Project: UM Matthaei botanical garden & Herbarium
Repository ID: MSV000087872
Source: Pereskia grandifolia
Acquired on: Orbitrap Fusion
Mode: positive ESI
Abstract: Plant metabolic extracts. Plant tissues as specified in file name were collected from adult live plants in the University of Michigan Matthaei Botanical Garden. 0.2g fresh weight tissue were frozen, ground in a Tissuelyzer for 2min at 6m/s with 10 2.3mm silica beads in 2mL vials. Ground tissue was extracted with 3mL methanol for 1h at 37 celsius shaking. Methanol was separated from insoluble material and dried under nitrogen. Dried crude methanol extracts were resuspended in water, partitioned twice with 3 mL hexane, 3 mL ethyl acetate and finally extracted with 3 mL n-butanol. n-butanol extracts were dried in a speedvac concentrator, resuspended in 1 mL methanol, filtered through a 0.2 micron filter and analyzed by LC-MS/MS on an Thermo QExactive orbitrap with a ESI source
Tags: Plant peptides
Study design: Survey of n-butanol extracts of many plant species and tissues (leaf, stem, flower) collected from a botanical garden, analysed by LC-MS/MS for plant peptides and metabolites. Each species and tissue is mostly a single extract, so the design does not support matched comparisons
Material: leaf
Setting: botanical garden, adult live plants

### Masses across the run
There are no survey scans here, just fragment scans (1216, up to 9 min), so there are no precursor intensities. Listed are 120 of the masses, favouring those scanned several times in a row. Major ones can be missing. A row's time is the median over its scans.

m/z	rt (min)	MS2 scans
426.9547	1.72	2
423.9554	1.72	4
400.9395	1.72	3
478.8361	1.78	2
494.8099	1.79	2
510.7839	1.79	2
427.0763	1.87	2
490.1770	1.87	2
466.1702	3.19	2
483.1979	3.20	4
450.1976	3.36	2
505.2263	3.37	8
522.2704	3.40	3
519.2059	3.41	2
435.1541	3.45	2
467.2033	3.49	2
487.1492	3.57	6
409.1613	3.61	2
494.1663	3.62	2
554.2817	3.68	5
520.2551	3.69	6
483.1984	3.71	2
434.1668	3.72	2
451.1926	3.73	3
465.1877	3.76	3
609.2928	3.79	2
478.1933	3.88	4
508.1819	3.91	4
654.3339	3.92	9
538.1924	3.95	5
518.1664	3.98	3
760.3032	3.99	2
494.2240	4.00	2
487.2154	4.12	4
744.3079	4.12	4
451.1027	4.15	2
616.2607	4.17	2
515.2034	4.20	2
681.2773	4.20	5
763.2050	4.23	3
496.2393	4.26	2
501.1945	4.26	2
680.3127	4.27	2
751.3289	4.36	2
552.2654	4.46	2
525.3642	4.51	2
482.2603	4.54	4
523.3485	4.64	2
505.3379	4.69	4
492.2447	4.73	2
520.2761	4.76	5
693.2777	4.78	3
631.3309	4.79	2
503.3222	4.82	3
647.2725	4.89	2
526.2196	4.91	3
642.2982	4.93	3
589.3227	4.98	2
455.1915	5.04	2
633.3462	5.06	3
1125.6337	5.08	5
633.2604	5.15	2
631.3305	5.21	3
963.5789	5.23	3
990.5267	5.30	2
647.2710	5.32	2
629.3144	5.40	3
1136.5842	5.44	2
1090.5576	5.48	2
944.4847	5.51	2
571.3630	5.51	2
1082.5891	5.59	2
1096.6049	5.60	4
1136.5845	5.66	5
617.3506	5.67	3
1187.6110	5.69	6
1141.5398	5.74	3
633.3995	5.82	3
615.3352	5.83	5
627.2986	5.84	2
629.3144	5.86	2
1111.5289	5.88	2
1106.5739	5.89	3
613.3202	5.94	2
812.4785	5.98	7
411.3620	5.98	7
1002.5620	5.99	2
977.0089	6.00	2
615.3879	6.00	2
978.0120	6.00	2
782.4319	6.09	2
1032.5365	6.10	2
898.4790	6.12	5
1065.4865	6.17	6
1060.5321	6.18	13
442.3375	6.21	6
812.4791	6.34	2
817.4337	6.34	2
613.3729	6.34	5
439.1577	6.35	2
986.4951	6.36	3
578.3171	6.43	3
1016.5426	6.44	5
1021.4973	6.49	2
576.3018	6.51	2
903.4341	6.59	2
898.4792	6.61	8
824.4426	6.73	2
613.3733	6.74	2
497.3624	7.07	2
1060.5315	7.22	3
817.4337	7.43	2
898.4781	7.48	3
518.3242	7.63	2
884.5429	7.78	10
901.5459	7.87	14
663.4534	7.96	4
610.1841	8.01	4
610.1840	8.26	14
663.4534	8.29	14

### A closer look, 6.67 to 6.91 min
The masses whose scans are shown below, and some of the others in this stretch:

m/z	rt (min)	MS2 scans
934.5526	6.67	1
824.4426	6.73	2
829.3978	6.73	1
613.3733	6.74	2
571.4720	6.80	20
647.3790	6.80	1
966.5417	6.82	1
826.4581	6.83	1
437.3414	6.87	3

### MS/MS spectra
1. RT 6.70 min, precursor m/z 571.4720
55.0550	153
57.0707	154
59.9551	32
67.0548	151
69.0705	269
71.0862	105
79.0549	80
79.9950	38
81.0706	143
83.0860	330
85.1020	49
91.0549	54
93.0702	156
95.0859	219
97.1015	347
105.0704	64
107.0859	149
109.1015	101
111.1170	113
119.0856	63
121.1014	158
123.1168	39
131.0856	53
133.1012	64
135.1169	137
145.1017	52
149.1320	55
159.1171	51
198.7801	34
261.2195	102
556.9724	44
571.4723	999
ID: Tentative composition C37H63O4+.
Peak formulas, by exact mass: 571.4723: precursor; 159.1171: C12H15+; 149.1320: C11H17+; 145.1017: C11H13+; 135.1169: C10H15+; 133.1012: C10H13+; 131.0856: C10H11+; 123.1168: C9H15+; 121.1014: C9H13+; 119.0856: C9H11+; 111.1170: C8H15+; 109.1015: C8H13+; 107.0859: C8H11+; 105.0704: C8H9+; 97.1015: C7H13+; 95.0859: C7H11+; 93.0702: C7H9+; 91.0549: C7H7+; 85.1020: C6H13+; 83.0860: C6H11+; 81.0706: C6H9+; 79.0549: C6H7+; 71.0862: C5H11+; 69.0705: C5H9+; 67.0548: C5H7+; 57.0707: C4H9+; 55.0550: C4H7+

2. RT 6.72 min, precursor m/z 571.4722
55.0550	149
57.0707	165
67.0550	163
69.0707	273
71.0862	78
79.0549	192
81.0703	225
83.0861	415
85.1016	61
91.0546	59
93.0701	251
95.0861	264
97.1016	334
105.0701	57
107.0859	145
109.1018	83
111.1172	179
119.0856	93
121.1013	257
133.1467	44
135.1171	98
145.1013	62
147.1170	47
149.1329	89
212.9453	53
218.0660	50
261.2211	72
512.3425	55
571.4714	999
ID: Tentative composition C37H63O4+.
Peak formulas, by exact mass: 571.4714: precursor; 261.2211: C18H29O+; 149.1329: C11H17+; 147.1170: C11H15+; 145.1013: C11H13+; 135.1171: C10H15+; 121.1013: C9H13+; 119.0856: C9H11+; 111.1172: C8H15+; 109.1018: C8H13+; 107.0859: C8H11+; 105.0701: C8H9+; 97.1016: C7H13+; 95.0861: C7H11+; 93.0701: C7H9+; 91.0546: C7H7+; 85.1016: C6H13+; 83.0861: C6H11+; 81.0703: C6H9+; 79.0549: C6H7+; 71.0862: C5H11+; 69.0707: C5H9+; 67.0550: C5H7+; 57.0707: C4H9+; 55.0550: C4H7+

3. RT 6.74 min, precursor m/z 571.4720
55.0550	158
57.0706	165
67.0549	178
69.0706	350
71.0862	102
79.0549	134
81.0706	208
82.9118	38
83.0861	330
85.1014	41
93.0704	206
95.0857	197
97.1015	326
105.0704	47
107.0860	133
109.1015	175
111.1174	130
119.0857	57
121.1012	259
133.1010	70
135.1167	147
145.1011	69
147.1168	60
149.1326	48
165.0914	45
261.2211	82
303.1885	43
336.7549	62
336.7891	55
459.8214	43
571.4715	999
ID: Tentative composition C37H63O4+.
Peak formulas, by exact mass: 571.4715: precursor; 261.2211: C18H29O+; 165.0914: C10H13O2+; 149.1326: C11H17+; 147.1168: C11H15+; 145.1011: C11H13+; 135.1167: C10H15+; 133.1010: C10H13+; 121.1012: C9H13+; 119.0857: C9H11+; 111.1174: C8H15+; 109.1015: C8H13+; 107.0860: C8H11+; 105.0704: C8H9+; 97.1015: C7H13+; 95.0857: C7H11+; 93.0704: C7H9+; 85.1014: C6H13+; 83.0861: C6H11+; 81.0706: C6H9+; 79.0549: C6H7+; 71.0862: C5H11+; 69.0706: C5H9+; 67.0549: C5H7+; 57.0706: C4H9+; 55.0550: C4H7+

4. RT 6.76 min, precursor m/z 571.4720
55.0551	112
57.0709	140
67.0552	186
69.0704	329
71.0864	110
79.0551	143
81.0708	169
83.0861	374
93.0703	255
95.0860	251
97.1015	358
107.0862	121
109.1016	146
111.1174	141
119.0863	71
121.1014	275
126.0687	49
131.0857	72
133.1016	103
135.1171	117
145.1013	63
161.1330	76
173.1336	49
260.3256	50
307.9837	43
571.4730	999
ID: Tentative composition C37H63O4+.
Peak formulas, by exact mass: 571.4730: precursor; 161.1330: C12H17+; 145.1013: C11H13+; 135.1171: C10H15+; 133.1016: C10H13+; 131.0857: C10H11+; 121.1014: C9H13+; 119.0863: C9H11+; 111.1174: C8H15+; 109.1016: C8H13+; 107.0862: C8H11+; 97.1015: C7H13+; 95.0860: C7H11+; 93.0703: C7H9+; 83.0861: C6H11+; 81.0708: C6H9+; 79.0551: C6H7+; 71.0864: C5H11+; 69.0704: C5H9+; 67.0552: C5H7+; 57.0709: C4H9+; 55.0551: C4H7+

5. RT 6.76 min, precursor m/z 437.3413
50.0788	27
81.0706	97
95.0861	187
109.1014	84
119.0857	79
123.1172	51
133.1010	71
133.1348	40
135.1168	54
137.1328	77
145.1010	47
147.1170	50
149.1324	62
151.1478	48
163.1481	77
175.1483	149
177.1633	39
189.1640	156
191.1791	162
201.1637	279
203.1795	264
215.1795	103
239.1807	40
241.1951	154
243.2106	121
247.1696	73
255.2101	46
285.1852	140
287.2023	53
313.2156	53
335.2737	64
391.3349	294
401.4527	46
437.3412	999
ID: The ion is C30H45O2+. (p = 1.00). Likely class: Prenol lipids.
Peak formulas, by exact mass: 437.3412: precursor; 391.3349: C29H43+ (loss of CH2O2); 335.2737: C25H35+ (loss of C5H10O2); 313.2156: C21H29O2+ (loss of C9H16); 285.1852: C19H25O2+ (loss of C11H20); 255.2101: C19H27+ (loss of C11H18O2); 247.1696: C16H23O2+ (loss of C14H22); 243.2106: C18H27+ (loss of C12H18O2); 241.1951: C18H25+ (loss of C12H20O2); 215.1795: C16H23+; 203.1795: C15H23+; 201.1637: C15H21+; 191.1791: C14H23+; 189.1640: C14H21+; 177.1633: C13H21+; 175.1483: C13H19+; 163.1481: C12H19+; 151.1478: C11H19+; 149.1324: C11H17+; 147.1170: C11H15+; 145.1010: C11H13+; 137.1328: C10H17+; 135.1168: C10H15+; 133.1010: C10H13+; 123.1172: C9H15+; 119.0857: C9H11+; 109.1014: C8H13+; 95.0861: C7H11+; 81.0706: C6H9+

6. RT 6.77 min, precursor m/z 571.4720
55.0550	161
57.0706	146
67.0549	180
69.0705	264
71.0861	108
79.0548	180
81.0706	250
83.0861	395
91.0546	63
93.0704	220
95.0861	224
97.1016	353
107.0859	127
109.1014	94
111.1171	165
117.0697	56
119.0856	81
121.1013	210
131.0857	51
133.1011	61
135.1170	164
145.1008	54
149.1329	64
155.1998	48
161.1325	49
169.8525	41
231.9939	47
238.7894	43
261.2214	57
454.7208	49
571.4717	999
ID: Tentative composition C37H63O4+.
Peak formulas, by exact mass: 571.4717: precursor; 261.2214: C18H29O+; 161.1325: C12H17+; 149.1329: C11H17+; 145.1008: C11H13+; 135.1170: C10H15+; 133.1011: C10H13+; 131.0857: C10H11+; 121.1013: C9H13+; 119.0856: C9H11+; 117.0697: C9H9+; 111.1171: C8H15+; 109.1014: C8H13+; 107.0859: C8H11+; 97.1016: C7H13+; 95.0861: C7H11+; 93.0704: C7H9+; 91.0546: C7H7+; 83.0861: C6H11+; 81.0706: C6H9+; 79.0548: C6H7+; 71.0861: C5H11+; 69.0705: C5H9+; 67.0549: C5H7+; 57.0706: C4H9+; 55.0550: C4H7+

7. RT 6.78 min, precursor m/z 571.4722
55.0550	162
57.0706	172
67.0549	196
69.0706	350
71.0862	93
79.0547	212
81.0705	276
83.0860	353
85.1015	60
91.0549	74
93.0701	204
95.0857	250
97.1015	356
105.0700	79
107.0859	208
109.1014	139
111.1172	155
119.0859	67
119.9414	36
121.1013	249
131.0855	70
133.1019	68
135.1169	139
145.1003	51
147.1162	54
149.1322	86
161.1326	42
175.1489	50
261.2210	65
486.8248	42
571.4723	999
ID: Tentative composition C37H63O4+.
Peak formulas, by exact mass: 571.4723: precursor; 261.2210: C18H29O+; 175.1489: C13H19+; 161.1326: C12H17+; 149.1322: C11H17+; 147.1162: C11H15+; 145.1003: C11H13+; 135.1169: C10H15+; 133.1019: C10H13+; 131.0855: C10H11+; 121.1013: C9H13+; 119.0859: C9H11+; 111.1172: C8H15+; 109.1014: C8H13+; 107.0859: C8H11+; 105.0700: C8H9+; 97.1015: C7H13+; 95.0857: C7H11+; 93.0701: C7H9+; 91.0549: C7H7+; 85.1015: C6H13+; 83.0860: C6H11+; 81.0705: C6H9+; 79.0547: C6H7+; 71.0862: C5H11+; 69.0706: C5H9+; 67.0549: C5H7+; 57.0706: C4H9+; 55.0550: C4H7+

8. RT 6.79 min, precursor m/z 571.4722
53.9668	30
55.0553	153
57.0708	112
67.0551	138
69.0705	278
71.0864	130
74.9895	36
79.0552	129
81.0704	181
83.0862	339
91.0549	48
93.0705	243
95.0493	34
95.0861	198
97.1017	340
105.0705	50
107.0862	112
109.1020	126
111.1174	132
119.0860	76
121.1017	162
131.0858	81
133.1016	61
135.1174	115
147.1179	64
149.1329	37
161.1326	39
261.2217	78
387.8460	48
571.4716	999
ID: Tentative composition C37H63O4+.
Peak formulas, by exact mass: 571.4716: precursor; 261.2217: C18H29O+; 161.1326: C12H17+; 149.1329: C11H17+; 135.1174: C10H15+; 133.1016: C10H13+; 131.0858: C10H11+; 121.1017: C9H13+; 119.0860: C9H11+; 111.1174: C8H15+; 109.1020: C8H13+; 107.0862: C8H11+; 105.0705: C8H9+; 97.1017: C7H13+; 95.0861: C7H11+; 95.0493: C6H7O+; 93.0705: C7H9+; 91.0549: C7H7+; 83.0862: C6H11+; 81.0704: C6H9+; 79.0552: C6H7+; 71.0864: C5H11+; 69.0705: C5H9+; 67.0551: C5H7+; 57.0708: C4H9+

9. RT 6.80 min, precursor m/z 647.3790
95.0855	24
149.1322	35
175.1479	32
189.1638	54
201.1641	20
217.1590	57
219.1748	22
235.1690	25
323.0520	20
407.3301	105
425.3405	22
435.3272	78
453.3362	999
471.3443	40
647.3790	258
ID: C36H54O10, seen as [M+H]+. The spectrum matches Monoglucuronylglycyrrhetinic acid, CC1(C(=O)O)CCC2(C)CCC3(C)C(=CC(=O)C4C5(C)CCC(OC6OC(C(=O)O)C(O)C(O)C6O)C(C)(C)C5CCC43C)C2C1 (MSI level 2). A positional isomer or stereoisomer could give the same spectrum. Compound class: Lipids and lipid-like molecules > Prenol lipids.
Peak formulas, by exact mass: 647.3790: precursor; 453.3362: C30H45O3+ (loss of C6H10O7); 407.3301: C29H43O+; 235.1690: C15H23O2+; 217.1590: C15H21O+; 189.1638: C14H21+; 149.1322: C11H17+; 95.0855: C7H11+

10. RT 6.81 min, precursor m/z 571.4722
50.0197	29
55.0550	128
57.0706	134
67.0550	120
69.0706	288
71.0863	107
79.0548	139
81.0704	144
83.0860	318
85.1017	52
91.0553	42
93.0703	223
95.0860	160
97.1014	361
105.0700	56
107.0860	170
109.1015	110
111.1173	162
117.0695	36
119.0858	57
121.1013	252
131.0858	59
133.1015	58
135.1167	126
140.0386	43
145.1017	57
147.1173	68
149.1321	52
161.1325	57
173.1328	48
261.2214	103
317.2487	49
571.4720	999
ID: Tentative composition C37H63O4+.
Peak formulas, by exact mass: 571.4720: precursor; 261.2214: C18H29O+; 173.1328: C13H17+; 161.1325: C12H17+; 149.1321: C11H17+; 147.1173: C11H15+; 145.1017: C11H13+; 135.1167: C10H15+; 133.1015: C10H13+; 131.0858: C10H11+; 121.1013: C9H13+; 119.0858: C9H11+; 117.0695: C9H9+; 111.1173: C8H15+; 109.1015: C8H13+; 107.0860: C8H11+; 105.0700: C8H9+; 97.1014: C7H13+; 95.0860: C7H11+; 93.0703: C7H9+; 85.1017: C6H13+; 83.0860: C6H11+; 81.0704: C6H9+; 79.0548: C6H7+; 71.0863: C5H11+; 69.0706: C5H9+; 67.0550: C5H7+; 57.0706: C4H9+; 55.0550: C4H7+

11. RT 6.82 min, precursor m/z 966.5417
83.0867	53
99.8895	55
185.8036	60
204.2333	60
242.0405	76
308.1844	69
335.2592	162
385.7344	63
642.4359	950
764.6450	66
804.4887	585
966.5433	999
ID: Tentative composition C48H81NNaO17+. Another ion of the same compound would help confirm this. (p = 0.64).
Peak formulas, by exact mass: 966.5433: precursor; 335.2592: C22H34NNa+•

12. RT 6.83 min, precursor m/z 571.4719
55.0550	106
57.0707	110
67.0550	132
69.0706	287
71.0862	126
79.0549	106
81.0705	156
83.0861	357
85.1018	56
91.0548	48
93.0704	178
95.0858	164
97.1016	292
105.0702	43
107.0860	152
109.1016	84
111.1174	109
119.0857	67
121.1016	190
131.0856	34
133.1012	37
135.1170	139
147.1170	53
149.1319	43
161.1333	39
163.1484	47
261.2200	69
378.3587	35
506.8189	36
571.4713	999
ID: Tentative composition C37H63O4+.
Peak formulas, by exact mass: 571.4713: precursor; 163.1484: C12H19+; 161.1333: C12H17+; 149.1319: C11H17+; 147.1170: C11H15+; 135.1170: C10H15+; 133.1012: C10H13+; 131.0856: C10H11+; 121.1016: C9H13+; 119.0857: C9H11+; 111.1174: C8H15+; 109.1016: C8H13+; 107.0860: C8H11+; 105.0702: C8H9+; 97.1016: C7H13+; 95.0858: C7H11+; 93.0704: C7H9+; 91.0548: C7H7+; 85.1018: C6H13+; 83.0861: C6H11+; 81.0705: C6H9+; 79.0549: C6H7+; 71.0862: C5H11+; 69.0706: C5H9+; 67.0550: C5H7+; 57.0707: C4H9+; 55.0550: C4H7+

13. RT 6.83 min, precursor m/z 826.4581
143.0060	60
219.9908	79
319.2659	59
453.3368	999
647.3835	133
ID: Likely formula C42H64O15 ([M+NH4]+, ion C42H68NO15+). (p = 0.89).
Peak formulas, by exact mass: 647.3835: C29H59O15+ (loss of C13H9N); 453.3368: C30H45O3+
Chance of each structure for C42H64O15 [M+NH4]+: CC1(C(=O)O)CCC2(C)CCC3(C)C(=CC(=O)C4C5(C)CCC(OC6OC(CO)C(O)C(O)C6OC6OC(C(=O)O)C(O)C(O)C6O)C(C)(C)C5CCC43C)C2C1 (0.48); CC1(C(=O)O)CCC2(C)CCC3(C)C(=CC(=O)C4C5(C)CCC(OC6OC(C(=O)O)C(O)C(O)C6OC6OC(CO)C(O)C(O)C6O)C(C)(C)C5CCC43C)C2C1 (0.11); CC1(C(=O)O)CCC2(C)CCC3(C)C(=CC(=O)C4C5(C)CCC(OC6OC(COC7OC(C(=O)O)C(O)C(O)C7O)C(O)C(O)C6O)C(C)(C)C5CCC43C)C2C1 (0.05); none of these (0.36)

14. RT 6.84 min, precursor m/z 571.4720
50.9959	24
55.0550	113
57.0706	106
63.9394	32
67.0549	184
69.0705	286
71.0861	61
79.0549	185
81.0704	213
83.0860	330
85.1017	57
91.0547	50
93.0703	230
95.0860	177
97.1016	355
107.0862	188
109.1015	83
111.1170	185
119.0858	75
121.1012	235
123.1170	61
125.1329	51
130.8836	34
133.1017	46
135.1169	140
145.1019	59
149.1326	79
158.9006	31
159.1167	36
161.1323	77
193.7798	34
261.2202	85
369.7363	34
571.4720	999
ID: Tentative composition C37H63O4+.
Peak formulas, by exact mass: 571.4720: precursor; 161.1323: C12H17+; 159.1167: C12H15+; 149.1326: C11H17+; 145.1019: C11H13+; 135.1169: C10H15+; 133.1017: C10H13+; 125.1329: C9H17+; 123.1170: C9H15+; 121.1012: C9H13+; 119.0858: C9H11+; 111.1170: C8H15+; 109.1015: C8H13+; 107.0862: C8H11+; 97.1016: C7H13+; 95.0860: C7H11+; 93.0703: C7H9+; 91.0547: C7H7+; 85.1017: C6H13+; 83.0860: C6H11+; 81.0704: C6H9+; 79.0549: C6H7+; 71.0861: C5H11+; 69.0705: C5H9+; 67.0549: C5H7+; 57.0706: C4H9+; 55.0550: C4H7+

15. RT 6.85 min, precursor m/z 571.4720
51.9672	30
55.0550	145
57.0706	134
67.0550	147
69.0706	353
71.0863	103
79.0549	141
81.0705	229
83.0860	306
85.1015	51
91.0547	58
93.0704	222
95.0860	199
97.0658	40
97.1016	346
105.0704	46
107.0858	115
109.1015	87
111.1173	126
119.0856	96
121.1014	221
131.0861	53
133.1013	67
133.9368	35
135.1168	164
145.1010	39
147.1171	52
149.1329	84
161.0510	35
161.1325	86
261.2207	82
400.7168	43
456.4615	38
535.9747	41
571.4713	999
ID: Tentative composition C37H63O4+.
Peak formulas, by exact mass: 571.4713: precursor; 261.2207: C18H29O+; 161.1325: C12H17+; 149.1329: C11H17+; 147.1171: C11H15+; 145.1010: C11H13+; 135.1168: C10H15+; 133.1013: C10H13+; 131.0861: C10H11+; 121.1014: C9H13+; 119.0856: C9H11+; 111.1173: C8H15+; 109.1015: C8H13+; 107.0858: C8H11+; 105.0704: C8H9+; 97.1016: C7H13+; 95.0860: C7H11+; 93.0704: C7H9+; 91.0547: C7H7+; 85.1015: C6H13+; 83.0860: C6H11+; 81.0705: C6H9+; 79.0549: C6H7+; 71.0863: C5H11+; 69.0706: C5H9+; 67.0550: C5H7+; 57.0706: C4H9+; 55.0550: C4H7+

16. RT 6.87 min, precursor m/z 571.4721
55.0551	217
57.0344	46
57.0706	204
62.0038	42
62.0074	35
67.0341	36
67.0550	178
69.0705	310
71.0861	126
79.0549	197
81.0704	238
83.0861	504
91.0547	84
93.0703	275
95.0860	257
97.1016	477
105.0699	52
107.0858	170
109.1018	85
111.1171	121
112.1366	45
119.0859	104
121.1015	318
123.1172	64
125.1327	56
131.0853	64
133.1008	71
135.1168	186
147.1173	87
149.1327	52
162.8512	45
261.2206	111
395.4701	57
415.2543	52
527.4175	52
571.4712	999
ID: Tentative composition C37H63O4+.
Peak formulas, by exact mass: 571.4712: precursor; 261.2206: C18H29O+; 149.1327: C11H17+; 147.1173: C11H15+; 135.1168: C10H15+; 133.1008: C10H13+; 131.0853: C10H11+; 125.1327: C9H17+; 123.1172: C9H15+; 121.1015: C9H13+; 119.0859: C9H11+; 111.1171: C8H15+; 109.1018: C8H13+; 107.0858: C8H11+; 105.0699: C8H9+; 97.1016: C7H13+; 95.0860: C7H11+; 93.0703: C7H9+; 91.0547: C7H7+; 83.0861: C6H11+; 81.0704: C6H9+; 79.0549: C6H7+; 71.0861: C5H11+; 69.0705: C5H9+; 67.0550: C5H7+; 57.0706: C4H9+; 57.0344: C3H5O+; 55.0551: C4H7+

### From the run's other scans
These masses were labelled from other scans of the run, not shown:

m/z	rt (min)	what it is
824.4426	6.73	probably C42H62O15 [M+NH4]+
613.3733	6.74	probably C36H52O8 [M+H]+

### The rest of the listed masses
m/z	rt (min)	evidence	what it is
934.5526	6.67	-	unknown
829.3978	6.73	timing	probably [M+Na]+ of the molecule that gives 824.4426 (C42H62O15)
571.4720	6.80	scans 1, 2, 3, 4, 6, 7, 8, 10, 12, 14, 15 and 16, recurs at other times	tentatively C37H63O4+ (perhaps background, or a peak's tail)
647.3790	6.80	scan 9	putatively Monoglucuronylglycyrrhetinic acid or an isomer, C36H54O10 [M+H]+
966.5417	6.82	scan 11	tentatively C48H81NNaO17+
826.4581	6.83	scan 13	probably C42H64O15 [M+NH4]+
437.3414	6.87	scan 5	C30H45O2+

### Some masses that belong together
- At 6.73 min, 2 masses probably come from one molecule, C42H62O15: 824.4426 [M+NH4]+ and 829.3978 [M+Na]+.